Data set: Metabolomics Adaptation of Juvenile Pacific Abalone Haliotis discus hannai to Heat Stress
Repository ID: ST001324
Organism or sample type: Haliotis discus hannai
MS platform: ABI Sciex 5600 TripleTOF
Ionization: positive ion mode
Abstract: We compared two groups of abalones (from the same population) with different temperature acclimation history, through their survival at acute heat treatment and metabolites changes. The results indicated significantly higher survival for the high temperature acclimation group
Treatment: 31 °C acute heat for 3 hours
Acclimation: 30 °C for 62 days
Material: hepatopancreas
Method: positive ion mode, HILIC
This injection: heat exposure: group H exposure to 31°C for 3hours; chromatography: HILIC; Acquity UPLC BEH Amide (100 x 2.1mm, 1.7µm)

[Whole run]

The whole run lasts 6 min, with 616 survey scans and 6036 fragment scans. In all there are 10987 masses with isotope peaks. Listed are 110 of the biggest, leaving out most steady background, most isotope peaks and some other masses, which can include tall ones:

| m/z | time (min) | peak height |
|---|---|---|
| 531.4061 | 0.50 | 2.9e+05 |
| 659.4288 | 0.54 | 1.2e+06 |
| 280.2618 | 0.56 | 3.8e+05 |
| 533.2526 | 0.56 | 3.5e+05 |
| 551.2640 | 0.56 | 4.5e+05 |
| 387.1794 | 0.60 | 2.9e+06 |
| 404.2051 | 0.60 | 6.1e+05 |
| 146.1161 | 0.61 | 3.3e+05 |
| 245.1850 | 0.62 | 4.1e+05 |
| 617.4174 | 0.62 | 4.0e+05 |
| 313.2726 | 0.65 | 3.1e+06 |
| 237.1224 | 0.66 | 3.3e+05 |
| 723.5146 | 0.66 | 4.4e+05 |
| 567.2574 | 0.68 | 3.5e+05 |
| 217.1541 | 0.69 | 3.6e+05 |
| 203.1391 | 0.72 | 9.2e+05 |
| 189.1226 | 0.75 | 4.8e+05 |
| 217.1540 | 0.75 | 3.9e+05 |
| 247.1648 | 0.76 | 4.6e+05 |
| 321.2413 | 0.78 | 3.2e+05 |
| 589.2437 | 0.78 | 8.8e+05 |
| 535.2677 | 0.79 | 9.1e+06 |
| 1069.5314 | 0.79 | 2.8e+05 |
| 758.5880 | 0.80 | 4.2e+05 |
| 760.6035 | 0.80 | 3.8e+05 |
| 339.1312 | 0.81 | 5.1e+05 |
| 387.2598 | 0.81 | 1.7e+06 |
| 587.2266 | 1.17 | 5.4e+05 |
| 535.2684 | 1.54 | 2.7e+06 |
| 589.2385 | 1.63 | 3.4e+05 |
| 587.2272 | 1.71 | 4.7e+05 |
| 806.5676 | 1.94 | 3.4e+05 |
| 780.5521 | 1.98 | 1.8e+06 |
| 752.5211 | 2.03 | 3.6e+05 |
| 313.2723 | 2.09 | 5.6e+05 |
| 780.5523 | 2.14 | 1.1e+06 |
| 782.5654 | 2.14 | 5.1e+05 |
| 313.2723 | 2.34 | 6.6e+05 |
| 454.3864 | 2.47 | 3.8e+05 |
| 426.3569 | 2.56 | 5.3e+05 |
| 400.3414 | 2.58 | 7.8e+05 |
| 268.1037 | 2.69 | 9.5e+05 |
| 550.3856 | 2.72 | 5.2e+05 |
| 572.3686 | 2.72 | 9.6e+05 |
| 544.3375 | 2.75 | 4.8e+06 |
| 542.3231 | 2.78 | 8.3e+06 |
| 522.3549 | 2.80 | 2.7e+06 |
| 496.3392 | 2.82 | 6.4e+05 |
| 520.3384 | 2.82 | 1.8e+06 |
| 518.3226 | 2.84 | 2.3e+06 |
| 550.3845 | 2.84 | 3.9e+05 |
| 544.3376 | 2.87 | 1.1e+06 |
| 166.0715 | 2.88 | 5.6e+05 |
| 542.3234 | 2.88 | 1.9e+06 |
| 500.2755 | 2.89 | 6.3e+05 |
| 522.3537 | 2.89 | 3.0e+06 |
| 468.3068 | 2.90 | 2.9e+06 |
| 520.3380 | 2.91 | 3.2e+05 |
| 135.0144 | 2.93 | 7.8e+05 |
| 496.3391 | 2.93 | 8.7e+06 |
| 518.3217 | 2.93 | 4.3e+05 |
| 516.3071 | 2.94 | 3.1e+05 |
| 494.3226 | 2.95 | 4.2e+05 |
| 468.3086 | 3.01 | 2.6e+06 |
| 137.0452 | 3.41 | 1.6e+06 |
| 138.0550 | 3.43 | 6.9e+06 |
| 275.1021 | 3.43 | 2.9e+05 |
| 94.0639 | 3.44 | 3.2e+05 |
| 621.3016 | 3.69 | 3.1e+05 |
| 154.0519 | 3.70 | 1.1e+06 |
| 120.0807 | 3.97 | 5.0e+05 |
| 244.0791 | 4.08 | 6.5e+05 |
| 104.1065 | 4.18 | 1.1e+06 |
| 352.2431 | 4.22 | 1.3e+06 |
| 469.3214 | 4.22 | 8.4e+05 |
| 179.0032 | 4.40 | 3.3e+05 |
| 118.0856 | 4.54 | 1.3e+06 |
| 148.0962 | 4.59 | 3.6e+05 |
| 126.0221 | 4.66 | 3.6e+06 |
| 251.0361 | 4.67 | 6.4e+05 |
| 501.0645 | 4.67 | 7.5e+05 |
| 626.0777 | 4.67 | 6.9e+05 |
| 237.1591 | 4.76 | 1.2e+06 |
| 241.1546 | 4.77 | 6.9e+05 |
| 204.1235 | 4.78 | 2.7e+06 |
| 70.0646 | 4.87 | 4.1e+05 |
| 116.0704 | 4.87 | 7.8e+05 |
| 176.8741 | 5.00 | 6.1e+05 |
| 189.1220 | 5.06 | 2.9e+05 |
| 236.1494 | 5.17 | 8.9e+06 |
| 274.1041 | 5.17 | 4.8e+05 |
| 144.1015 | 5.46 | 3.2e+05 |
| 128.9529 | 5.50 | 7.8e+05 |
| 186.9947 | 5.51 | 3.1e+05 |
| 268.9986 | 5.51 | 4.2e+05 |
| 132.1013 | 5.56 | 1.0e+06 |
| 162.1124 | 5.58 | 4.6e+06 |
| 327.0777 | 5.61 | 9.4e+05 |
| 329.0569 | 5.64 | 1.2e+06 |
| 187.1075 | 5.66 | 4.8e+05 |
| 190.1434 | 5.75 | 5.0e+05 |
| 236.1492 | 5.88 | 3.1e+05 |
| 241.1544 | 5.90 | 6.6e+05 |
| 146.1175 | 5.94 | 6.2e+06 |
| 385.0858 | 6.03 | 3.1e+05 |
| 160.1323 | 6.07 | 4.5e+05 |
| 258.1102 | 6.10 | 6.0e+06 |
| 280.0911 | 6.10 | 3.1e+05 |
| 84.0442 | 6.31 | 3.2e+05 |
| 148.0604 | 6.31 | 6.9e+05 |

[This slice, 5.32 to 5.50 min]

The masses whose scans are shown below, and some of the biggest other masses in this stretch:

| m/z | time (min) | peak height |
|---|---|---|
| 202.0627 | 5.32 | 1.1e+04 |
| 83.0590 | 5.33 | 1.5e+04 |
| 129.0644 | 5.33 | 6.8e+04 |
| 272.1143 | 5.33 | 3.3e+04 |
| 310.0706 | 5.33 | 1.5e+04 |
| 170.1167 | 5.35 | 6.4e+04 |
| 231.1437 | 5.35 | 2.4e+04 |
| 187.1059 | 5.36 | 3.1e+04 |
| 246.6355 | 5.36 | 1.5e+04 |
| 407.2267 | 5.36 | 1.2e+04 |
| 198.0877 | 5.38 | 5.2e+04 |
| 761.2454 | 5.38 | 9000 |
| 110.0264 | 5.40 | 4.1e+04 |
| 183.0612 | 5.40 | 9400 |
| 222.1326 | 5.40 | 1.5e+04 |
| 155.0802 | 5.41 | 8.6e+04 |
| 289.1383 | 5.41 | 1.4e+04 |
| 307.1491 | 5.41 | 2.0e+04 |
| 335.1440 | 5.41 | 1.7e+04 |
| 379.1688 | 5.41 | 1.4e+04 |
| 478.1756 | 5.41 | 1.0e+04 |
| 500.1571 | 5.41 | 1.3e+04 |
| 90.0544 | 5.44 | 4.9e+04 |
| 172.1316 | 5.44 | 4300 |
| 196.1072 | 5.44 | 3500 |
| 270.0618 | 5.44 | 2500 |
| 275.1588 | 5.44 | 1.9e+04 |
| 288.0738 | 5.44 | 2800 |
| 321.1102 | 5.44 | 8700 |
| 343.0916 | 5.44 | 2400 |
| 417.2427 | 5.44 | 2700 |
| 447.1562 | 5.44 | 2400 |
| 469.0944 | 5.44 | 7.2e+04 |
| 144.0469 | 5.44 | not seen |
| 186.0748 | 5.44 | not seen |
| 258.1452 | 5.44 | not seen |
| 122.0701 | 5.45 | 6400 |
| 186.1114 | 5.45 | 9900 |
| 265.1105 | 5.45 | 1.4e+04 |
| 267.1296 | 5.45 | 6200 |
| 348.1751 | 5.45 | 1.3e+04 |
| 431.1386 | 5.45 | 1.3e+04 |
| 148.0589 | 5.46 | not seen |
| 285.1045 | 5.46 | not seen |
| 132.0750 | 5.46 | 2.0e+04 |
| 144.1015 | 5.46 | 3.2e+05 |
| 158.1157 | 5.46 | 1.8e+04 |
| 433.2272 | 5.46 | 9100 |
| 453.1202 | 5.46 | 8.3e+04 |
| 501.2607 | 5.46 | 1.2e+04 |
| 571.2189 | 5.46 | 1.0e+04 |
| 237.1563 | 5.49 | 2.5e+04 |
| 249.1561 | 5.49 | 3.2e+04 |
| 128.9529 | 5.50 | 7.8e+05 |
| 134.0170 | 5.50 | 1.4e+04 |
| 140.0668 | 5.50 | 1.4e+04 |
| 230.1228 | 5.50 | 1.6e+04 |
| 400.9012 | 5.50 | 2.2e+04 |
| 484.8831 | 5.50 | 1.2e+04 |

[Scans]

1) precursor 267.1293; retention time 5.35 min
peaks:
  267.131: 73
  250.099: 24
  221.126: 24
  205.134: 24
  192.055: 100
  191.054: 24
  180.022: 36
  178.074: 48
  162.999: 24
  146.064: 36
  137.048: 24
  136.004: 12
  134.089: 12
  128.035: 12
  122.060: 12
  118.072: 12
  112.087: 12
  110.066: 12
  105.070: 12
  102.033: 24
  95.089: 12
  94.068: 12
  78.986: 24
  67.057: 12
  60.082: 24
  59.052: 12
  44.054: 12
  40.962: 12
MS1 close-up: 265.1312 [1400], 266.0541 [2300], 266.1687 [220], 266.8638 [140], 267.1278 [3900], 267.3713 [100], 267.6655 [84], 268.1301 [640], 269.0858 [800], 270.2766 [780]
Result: Neutral losses: CH2O2 to 221.126. Small ions: 60.082 C3H10N+.

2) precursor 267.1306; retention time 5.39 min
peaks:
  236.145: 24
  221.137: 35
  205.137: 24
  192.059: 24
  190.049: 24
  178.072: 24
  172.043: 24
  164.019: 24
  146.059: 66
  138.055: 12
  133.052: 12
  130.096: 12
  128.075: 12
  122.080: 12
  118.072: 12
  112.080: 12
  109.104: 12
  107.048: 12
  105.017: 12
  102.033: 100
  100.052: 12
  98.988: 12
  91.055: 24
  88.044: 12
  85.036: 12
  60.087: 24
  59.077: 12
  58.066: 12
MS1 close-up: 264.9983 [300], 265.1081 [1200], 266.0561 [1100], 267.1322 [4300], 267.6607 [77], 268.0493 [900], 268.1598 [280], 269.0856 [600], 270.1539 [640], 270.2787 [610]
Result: Small ions: 58.066 C3H8N+.

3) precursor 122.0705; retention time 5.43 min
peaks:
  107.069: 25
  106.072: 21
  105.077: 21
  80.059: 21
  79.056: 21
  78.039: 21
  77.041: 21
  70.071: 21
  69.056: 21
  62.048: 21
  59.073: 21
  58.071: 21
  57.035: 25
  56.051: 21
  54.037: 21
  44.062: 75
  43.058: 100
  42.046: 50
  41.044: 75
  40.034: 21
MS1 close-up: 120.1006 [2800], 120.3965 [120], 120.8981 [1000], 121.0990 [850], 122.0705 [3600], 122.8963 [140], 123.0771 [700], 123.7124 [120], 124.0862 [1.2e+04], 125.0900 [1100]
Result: Small ions: 57.035 C3H5O+, 56.051 C3H6N+.

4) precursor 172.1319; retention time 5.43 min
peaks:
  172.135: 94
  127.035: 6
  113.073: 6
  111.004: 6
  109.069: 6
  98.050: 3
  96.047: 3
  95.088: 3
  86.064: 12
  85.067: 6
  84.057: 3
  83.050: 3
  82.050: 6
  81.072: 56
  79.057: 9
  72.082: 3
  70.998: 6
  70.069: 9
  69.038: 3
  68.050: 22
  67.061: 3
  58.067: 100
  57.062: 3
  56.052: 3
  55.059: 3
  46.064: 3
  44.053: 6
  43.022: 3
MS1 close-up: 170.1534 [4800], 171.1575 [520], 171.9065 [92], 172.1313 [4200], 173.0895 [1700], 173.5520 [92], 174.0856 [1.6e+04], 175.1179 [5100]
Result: Ion formula probably C9H18NO2+. (p = 0.87).
Peak formulas, by exact mass: 58.067 = C3H8N+; 68.050 = C4H6N+; 81.072 = C6H9+; 172.135 = C9H18NO2+ precursor

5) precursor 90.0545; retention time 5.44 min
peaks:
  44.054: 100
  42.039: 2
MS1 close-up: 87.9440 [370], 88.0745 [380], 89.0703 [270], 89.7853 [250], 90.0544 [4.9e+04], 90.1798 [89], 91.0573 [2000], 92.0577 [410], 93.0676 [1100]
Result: Ion formula probably C3H8NO2+. The call may need more than this one scan. Much of the strong signal is not assigned to this ion.

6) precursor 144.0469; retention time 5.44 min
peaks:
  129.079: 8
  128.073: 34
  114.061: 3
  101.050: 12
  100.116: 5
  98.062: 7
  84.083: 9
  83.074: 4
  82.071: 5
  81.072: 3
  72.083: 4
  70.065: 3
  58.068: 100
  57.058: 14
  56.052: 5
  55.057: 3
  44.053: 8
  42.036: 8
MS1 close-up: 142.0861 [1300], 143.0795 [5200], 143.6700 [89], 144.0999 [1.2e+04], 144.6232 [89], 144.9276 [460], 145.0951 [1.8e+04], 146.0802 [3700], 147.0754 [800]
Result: No confident match or formula.

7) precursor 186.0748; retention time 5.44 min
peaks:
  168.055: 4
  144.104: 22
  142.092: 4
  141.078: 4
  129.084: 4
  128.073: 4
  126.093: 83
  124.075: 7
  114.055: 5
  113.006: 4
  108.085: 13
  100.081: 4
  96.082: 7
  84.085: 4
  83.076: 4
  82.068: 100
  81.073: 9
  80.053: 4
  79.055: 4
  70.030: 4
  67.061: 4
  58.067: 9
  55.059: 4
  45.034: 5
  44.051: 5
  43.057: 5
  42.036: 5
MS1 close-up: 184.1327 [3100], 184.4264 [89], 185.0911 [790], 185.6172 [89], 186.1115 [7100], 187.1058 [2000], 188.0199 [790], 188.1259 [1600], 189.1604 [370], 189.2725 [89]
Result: Small ions: 58.067 C3H8N+, 45.034 C2H5O+, 44.051 C2H6N+.

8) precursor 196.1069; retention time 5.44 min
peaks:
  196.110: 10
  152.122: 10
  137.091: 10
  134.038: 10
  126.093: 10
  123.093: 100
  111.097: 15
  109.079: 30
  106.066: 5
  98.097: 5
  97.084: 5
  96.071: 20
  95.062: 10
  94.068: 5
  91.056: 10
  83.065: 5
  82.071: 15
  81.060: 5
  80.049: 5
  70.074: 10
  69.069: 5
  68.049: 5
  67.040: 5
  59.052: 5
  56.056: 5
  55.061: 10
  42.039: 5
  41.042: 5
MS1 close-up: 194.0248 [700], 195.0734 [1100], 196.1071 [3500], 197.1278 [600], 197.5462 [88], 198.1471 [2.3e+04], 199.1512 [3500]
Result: Ion formula probably C9H14N3O2+. (p = 0.83).
Peak formulas, by exact mass: 68.049 = C4H6N+; 69.069 = C5H9+; 80.049 = C5H6N+; 91.056 = C7H7+; 95.062 = C5H7N2+; 98.097 = C6H12N+; 106.066 = C7H8N+; 123.093 = C7H11N2+; 126.093 = C7H12NO+; 196.110 = C9H14N3O2+ precursor

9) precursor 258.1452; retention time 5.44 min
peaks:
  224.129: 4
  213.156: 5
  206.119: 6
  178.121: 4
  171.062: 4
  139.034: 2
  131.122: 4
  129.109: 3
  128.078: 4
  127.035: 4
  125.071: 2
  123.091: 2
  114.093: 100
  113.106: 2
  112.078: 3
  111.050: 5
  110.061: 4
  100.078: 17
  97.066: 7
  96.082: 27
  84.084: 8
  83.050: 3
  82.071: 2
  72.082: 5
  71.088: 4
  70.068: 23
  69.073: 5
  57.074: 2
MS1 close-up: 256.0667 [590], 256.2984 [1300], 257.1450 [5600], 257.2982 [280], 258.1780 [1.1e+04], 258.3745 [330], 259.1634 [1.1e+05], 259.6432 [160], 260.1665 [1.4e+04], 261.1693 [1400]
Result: Small ions: 100.078 C5H10NO+, 96.082 C6H10N+, 72.082 C4H10N+.

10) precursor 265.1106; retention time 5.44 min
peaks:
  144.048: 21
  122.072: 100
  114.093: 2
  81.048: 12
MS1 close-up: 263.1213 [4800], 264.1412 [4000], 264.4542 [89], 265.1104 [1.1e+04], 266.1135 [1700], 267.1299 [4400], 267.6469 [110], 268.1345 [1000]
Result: Ion formula C12H17N4OS+; adduct and structure open. (p = 1.00). Class: Diazines.
Peak formulas, by exact mass: 122.072 = C6H8N3+; 144.048 = C6H10NOS+

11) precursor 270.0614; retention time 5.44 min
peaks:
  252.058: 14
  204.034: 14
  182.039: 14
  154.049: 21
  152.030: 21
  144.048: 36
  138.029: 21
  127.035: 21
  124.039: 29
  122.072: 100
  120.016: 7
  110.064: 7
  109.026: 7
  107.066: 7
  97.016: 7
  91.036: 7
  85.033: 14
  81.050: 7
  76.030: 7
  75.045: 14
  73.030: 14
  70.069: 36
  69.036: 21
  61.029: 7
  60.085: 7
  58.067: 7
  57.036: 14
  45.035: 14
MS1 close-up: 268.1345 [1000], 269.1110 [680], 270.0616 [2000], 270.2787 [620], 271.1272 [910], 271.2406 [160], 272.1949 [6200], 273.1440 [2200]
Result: Small ions: 75.045 C3H7O2+, 73.030 C3H5O2+, 61.029 C2H5O2+, 58.067 C3H8N+, 45.035 C2H5O+.

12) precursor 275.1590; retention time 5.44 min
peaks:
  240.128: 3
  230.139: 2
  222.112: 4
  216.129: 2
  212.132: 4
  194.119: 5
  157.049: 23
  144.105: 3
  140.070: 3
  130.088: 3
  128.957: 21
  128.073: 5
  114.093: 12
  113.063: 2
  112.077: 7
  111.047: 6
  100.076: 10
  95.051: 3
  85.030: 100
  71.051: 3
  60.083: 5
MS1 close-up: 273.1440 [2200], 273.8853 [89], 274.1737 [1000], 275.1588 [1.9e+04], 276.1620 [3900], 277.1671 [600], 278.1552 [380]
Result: Tentative formulas, best first: C12H23N2O5+ 0.72. Top candidate: [M+H]+ of C12H22N2O5. Under C12H23N2O5+: fragment formulas: 194.119 C11H16NO2+, 114.093 C6H12NO+, 112.077 C6H10NO+, 100.076 C5H10NO+, 85.030 C4H5O2+.

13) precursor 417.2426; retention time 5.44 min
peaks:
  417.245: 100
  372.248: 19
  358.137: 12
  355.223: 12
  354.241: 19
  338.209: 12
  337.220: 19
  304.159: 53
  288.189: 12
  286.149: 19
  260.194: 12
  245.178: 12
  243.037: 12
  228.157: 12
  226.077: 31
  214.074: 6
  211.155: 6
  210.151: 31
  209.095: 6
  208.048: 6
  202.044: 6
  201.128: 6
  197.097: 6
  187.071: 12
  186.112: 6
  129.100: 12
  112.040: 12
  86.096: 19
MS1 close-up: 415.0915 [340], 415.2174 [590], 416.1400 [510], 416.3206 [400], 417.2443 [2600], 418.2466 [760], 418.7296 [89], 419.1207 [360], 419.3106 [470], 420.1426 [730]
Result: Small ions: 86.096 C5H12N+. Often a marker: 86.096 (leucine or isoleucine immonium); isomers are possible.

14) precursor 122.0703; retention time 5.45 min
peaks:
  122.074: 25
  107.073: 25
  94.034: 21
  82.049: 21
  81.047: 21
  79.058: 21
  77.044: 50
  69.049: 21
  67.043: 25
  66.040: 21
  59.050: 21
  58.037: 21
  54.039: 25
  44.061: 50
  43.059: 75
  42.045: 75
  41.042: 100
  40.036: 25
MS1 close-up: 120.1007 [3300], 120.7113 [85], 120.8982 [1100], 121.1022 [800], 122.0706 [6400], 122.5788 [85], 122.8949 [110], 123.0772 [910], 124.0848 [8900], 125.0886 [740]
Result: Small ions: 59.050 C3H7O+.

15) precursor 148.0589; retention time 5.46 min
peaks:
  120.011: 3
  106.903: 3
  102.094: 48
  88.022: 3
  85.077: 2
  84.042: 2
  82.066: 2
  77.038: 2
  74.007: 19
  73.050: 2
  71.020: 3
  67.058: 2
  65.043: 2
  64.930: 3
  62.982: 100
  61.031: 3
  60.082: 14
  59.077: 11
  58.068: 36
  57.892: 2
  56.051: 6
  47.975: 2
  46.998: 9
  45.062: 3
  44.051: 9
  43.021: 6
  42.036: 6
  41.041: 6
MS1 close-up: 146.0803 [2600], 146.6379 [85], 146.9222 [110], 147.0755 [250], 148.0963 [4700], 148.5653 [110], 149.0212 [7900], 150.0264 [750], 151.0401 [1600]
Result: No annotation.

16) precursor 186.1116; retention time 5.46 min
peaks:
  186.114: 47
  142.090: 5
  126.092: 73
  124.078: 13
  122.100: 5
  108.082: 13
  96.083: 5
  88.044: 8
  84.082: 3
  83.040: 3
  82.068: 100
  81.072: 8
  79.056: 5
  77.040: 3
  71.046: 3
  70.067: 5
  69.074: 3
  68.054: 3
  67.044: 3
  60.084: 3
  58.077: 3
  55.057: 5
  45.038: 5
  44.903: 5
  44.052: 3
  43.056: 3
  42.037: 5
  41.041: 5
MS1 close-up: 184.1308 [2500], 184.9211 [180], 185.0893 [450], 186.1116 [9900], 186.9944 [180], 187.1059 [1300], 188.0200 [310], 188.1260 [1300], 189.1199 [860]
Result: Ion C9H16NO3+, likely [M+H]+ of C9H15NO3; structure open.

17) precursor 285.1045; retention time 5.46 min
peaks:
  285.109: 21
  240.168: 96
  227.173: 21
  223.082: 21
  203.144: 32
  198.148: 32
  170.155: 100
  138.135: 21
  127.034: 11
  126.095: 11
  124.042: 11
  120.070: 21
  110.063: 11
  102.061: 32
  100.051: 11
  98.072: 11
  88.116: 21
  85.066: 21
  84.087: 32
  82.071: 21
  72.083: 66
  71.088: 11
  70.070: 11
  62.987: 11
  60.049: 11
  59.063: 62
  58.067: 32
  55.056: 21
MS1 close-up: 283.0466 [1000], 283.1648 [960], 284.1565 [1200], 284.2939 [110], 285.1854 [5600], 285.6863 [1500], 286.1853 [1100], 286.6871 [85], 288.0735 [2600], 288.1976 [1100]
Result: Small ions: 72.083 C4H10N+, 58.067 C3H8N+.

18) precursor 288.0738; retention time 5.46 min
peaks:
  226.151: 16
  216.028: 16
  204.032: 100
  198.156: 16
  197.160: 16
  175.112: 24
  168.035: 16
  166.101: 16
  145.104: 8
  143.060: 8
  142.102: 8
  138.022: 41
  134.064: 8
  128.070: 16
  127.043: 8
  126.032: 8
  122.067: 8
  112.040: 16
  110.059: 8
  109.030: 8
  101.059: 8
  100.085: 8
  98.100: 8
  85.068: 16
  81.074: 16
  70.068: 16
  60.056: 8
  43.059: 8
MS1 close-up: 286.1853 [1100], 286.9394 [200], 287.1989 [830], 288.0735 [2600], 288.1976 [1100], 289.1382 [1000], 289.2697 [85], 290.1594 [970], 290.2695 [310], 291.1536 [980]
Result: Ion C8H18NO8S+, likely [M+H]+ of C8H17NO8S; structure open. (p = 0.92). Class: Organic sulfonic acids and derivatives. A better scan would help confirm this.
Structure candidates for C8H17NO8S [M+H]+, most likely first: O=C(CNCCS(=O)(=O)O)C(O)C(O)C(O)CO: 43%; other: 57%
Peak formulas, by exact mass: 109.030 = C6H5O2+; 112.040 = C5H6NO2+; 128.070 = C6H10NO2+; 134.064 = C5H12NOS+; 138.022 = C3H8NO3S+; 168.035 = C4H10NO4S+; 204.032 = C7H10NO4S+

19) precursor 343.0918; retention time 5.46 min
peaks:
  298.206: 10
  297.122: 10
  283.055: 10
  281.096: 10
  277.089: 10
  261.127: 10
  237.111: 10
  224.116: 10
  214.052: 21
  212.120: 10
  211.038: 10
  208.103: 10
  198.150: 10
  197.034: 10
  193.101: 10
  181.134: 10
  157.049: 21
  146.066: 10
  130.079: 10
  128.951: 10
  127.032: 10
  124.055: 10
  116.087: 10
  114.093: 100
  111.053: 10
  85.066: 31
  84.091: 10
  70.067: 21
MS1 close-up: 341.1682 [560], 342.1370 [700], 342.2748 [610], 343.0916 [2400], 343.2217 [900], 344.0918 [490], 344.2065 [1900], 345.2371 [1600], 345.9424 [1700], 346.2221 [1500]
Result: Neutral losses: C5H7NO3 to 214.052. Small ions: 70.067 C4H8N+. Often a marker: 70.067 (proline immonium); isomers are possible.

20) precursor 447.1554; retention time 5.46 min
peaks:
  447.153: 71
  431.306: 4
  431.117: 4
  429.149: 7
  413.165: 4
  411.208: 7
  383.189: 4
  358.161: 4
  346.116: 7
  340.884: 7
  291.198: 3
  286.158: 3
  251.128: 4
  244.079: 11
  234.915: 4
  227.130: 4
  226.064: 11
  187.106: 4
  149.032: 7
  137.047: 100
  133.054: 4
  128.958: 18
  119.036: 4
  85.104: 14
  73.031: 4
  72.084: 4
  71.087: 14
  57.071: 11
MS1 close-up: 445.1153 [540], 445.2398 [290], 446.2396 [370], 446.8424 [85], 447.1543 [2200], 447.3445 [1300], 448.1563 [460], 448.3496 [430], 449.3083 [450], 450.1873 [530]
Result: Neutral losses: C8H13NO5 to 244.079. Small ions: 71.087 C5H11+, 57.071 C4H9+.

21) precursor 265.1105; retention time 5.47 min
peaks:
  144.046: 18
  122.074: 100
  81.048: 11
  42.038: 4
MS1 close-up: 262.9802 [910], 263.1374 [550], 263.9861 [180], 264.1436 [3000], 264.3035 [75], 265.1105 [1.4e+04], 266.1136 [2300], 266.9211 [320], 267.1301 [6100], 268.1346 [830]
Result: Ion formula probably C12H17N4OS+. (p = 0.80).
Peak formulas, by exact mass: 144.046 = C9H6NO+

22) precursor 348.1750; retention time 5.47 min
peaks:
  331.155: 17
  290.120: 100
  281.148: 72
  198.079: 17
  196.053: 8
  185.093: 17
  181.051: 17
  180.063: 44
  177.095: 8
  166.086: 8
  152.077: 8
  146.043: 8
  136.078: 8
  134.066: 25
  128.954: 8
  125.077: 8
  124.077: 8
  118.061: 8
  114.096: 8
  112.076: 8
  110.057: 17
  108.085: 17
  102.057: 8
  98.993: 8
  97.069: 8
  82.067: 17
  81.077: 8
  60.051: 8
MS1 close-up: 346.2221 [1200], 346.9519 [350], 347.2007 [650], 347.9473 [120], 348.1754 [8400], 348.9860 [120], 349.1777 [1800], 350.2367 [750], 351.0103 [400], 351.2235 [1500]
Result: Small ions: 102.057 C4H8NO2+, 82.067 C5H8N+.

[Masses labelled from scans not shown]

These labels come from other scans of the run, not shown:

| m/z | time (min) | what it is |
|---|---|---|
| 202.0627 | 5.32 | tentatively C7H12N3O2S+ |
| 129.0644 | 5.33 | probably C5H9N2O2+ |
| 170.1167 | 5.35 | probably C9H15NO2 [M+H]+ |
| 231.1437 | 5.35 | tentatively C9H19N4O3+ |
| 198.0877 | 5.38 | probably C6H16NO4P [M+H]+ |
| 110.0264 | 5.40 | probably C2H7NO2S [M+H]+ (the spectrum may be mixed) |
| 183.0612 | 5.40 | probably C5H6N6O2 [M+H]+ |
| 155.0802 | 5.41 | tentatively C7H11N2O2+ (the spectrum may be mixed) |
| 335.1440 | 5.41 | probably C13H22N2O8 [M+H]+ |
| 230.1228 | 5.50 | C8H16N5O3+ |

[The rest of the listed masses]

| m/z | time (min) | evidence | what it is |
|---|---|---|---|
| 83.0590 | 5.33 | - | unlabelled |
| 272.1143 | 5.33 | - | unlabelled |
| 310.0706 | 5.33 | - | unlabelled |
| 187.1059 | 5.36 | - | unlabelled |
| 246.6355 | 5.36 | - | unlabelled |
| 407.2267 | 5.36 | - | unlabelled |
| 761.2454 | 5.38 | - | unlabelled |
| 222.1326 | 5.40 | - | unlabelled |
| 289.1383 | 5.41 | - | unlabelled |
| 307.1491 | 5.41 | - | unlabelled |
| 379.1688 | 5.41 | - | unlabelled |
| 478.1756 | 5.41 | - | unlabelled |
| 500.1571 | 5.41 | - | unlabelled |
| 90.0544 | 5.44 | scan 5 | tentatively C3H8NO2+ (the spectrum may be mixed) |
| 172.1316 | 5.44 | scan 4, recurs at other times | tentatively C9H18NO2+ (perhaps background, or a peak's tail) |
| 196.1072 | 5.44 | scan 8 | tentatively C9H14N3O2+ |
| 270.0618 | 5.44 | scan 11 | unlabelled |
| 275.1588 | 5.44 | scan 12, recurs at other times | unlabelled (perhaps background, or a peak's tail) |
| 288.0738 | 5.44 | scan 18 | probably C8H17NO8S [M+H]+ |
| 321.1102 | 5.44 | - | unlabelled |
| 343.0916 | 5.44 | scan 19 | unlabelled |
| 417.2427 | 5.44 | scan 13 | unlabelled |
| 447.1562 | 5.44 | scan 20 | unlabelled |
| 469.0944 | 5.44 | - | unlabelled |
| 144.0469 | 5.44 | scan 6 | unlabelled |
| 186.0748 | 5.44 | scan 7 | unlabelled |
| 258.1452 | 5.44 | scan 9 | unlabelled |
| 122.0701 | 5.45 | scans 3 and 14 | unlabelled |
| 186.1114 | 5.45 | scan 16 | probably C9H15NO3 [M+H]+ |
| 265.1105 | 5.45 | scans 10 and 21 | C12H17N4OS+ |
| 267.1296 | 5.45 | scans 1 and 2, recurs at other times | unlabelled (perhaps background, or a peak's tail) |
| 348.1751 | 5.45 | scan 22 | unlabelled |
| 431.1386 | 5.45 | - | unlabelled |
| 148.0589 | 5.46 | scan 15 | unlabelled |
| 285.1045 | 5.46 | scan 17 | unlabelled |
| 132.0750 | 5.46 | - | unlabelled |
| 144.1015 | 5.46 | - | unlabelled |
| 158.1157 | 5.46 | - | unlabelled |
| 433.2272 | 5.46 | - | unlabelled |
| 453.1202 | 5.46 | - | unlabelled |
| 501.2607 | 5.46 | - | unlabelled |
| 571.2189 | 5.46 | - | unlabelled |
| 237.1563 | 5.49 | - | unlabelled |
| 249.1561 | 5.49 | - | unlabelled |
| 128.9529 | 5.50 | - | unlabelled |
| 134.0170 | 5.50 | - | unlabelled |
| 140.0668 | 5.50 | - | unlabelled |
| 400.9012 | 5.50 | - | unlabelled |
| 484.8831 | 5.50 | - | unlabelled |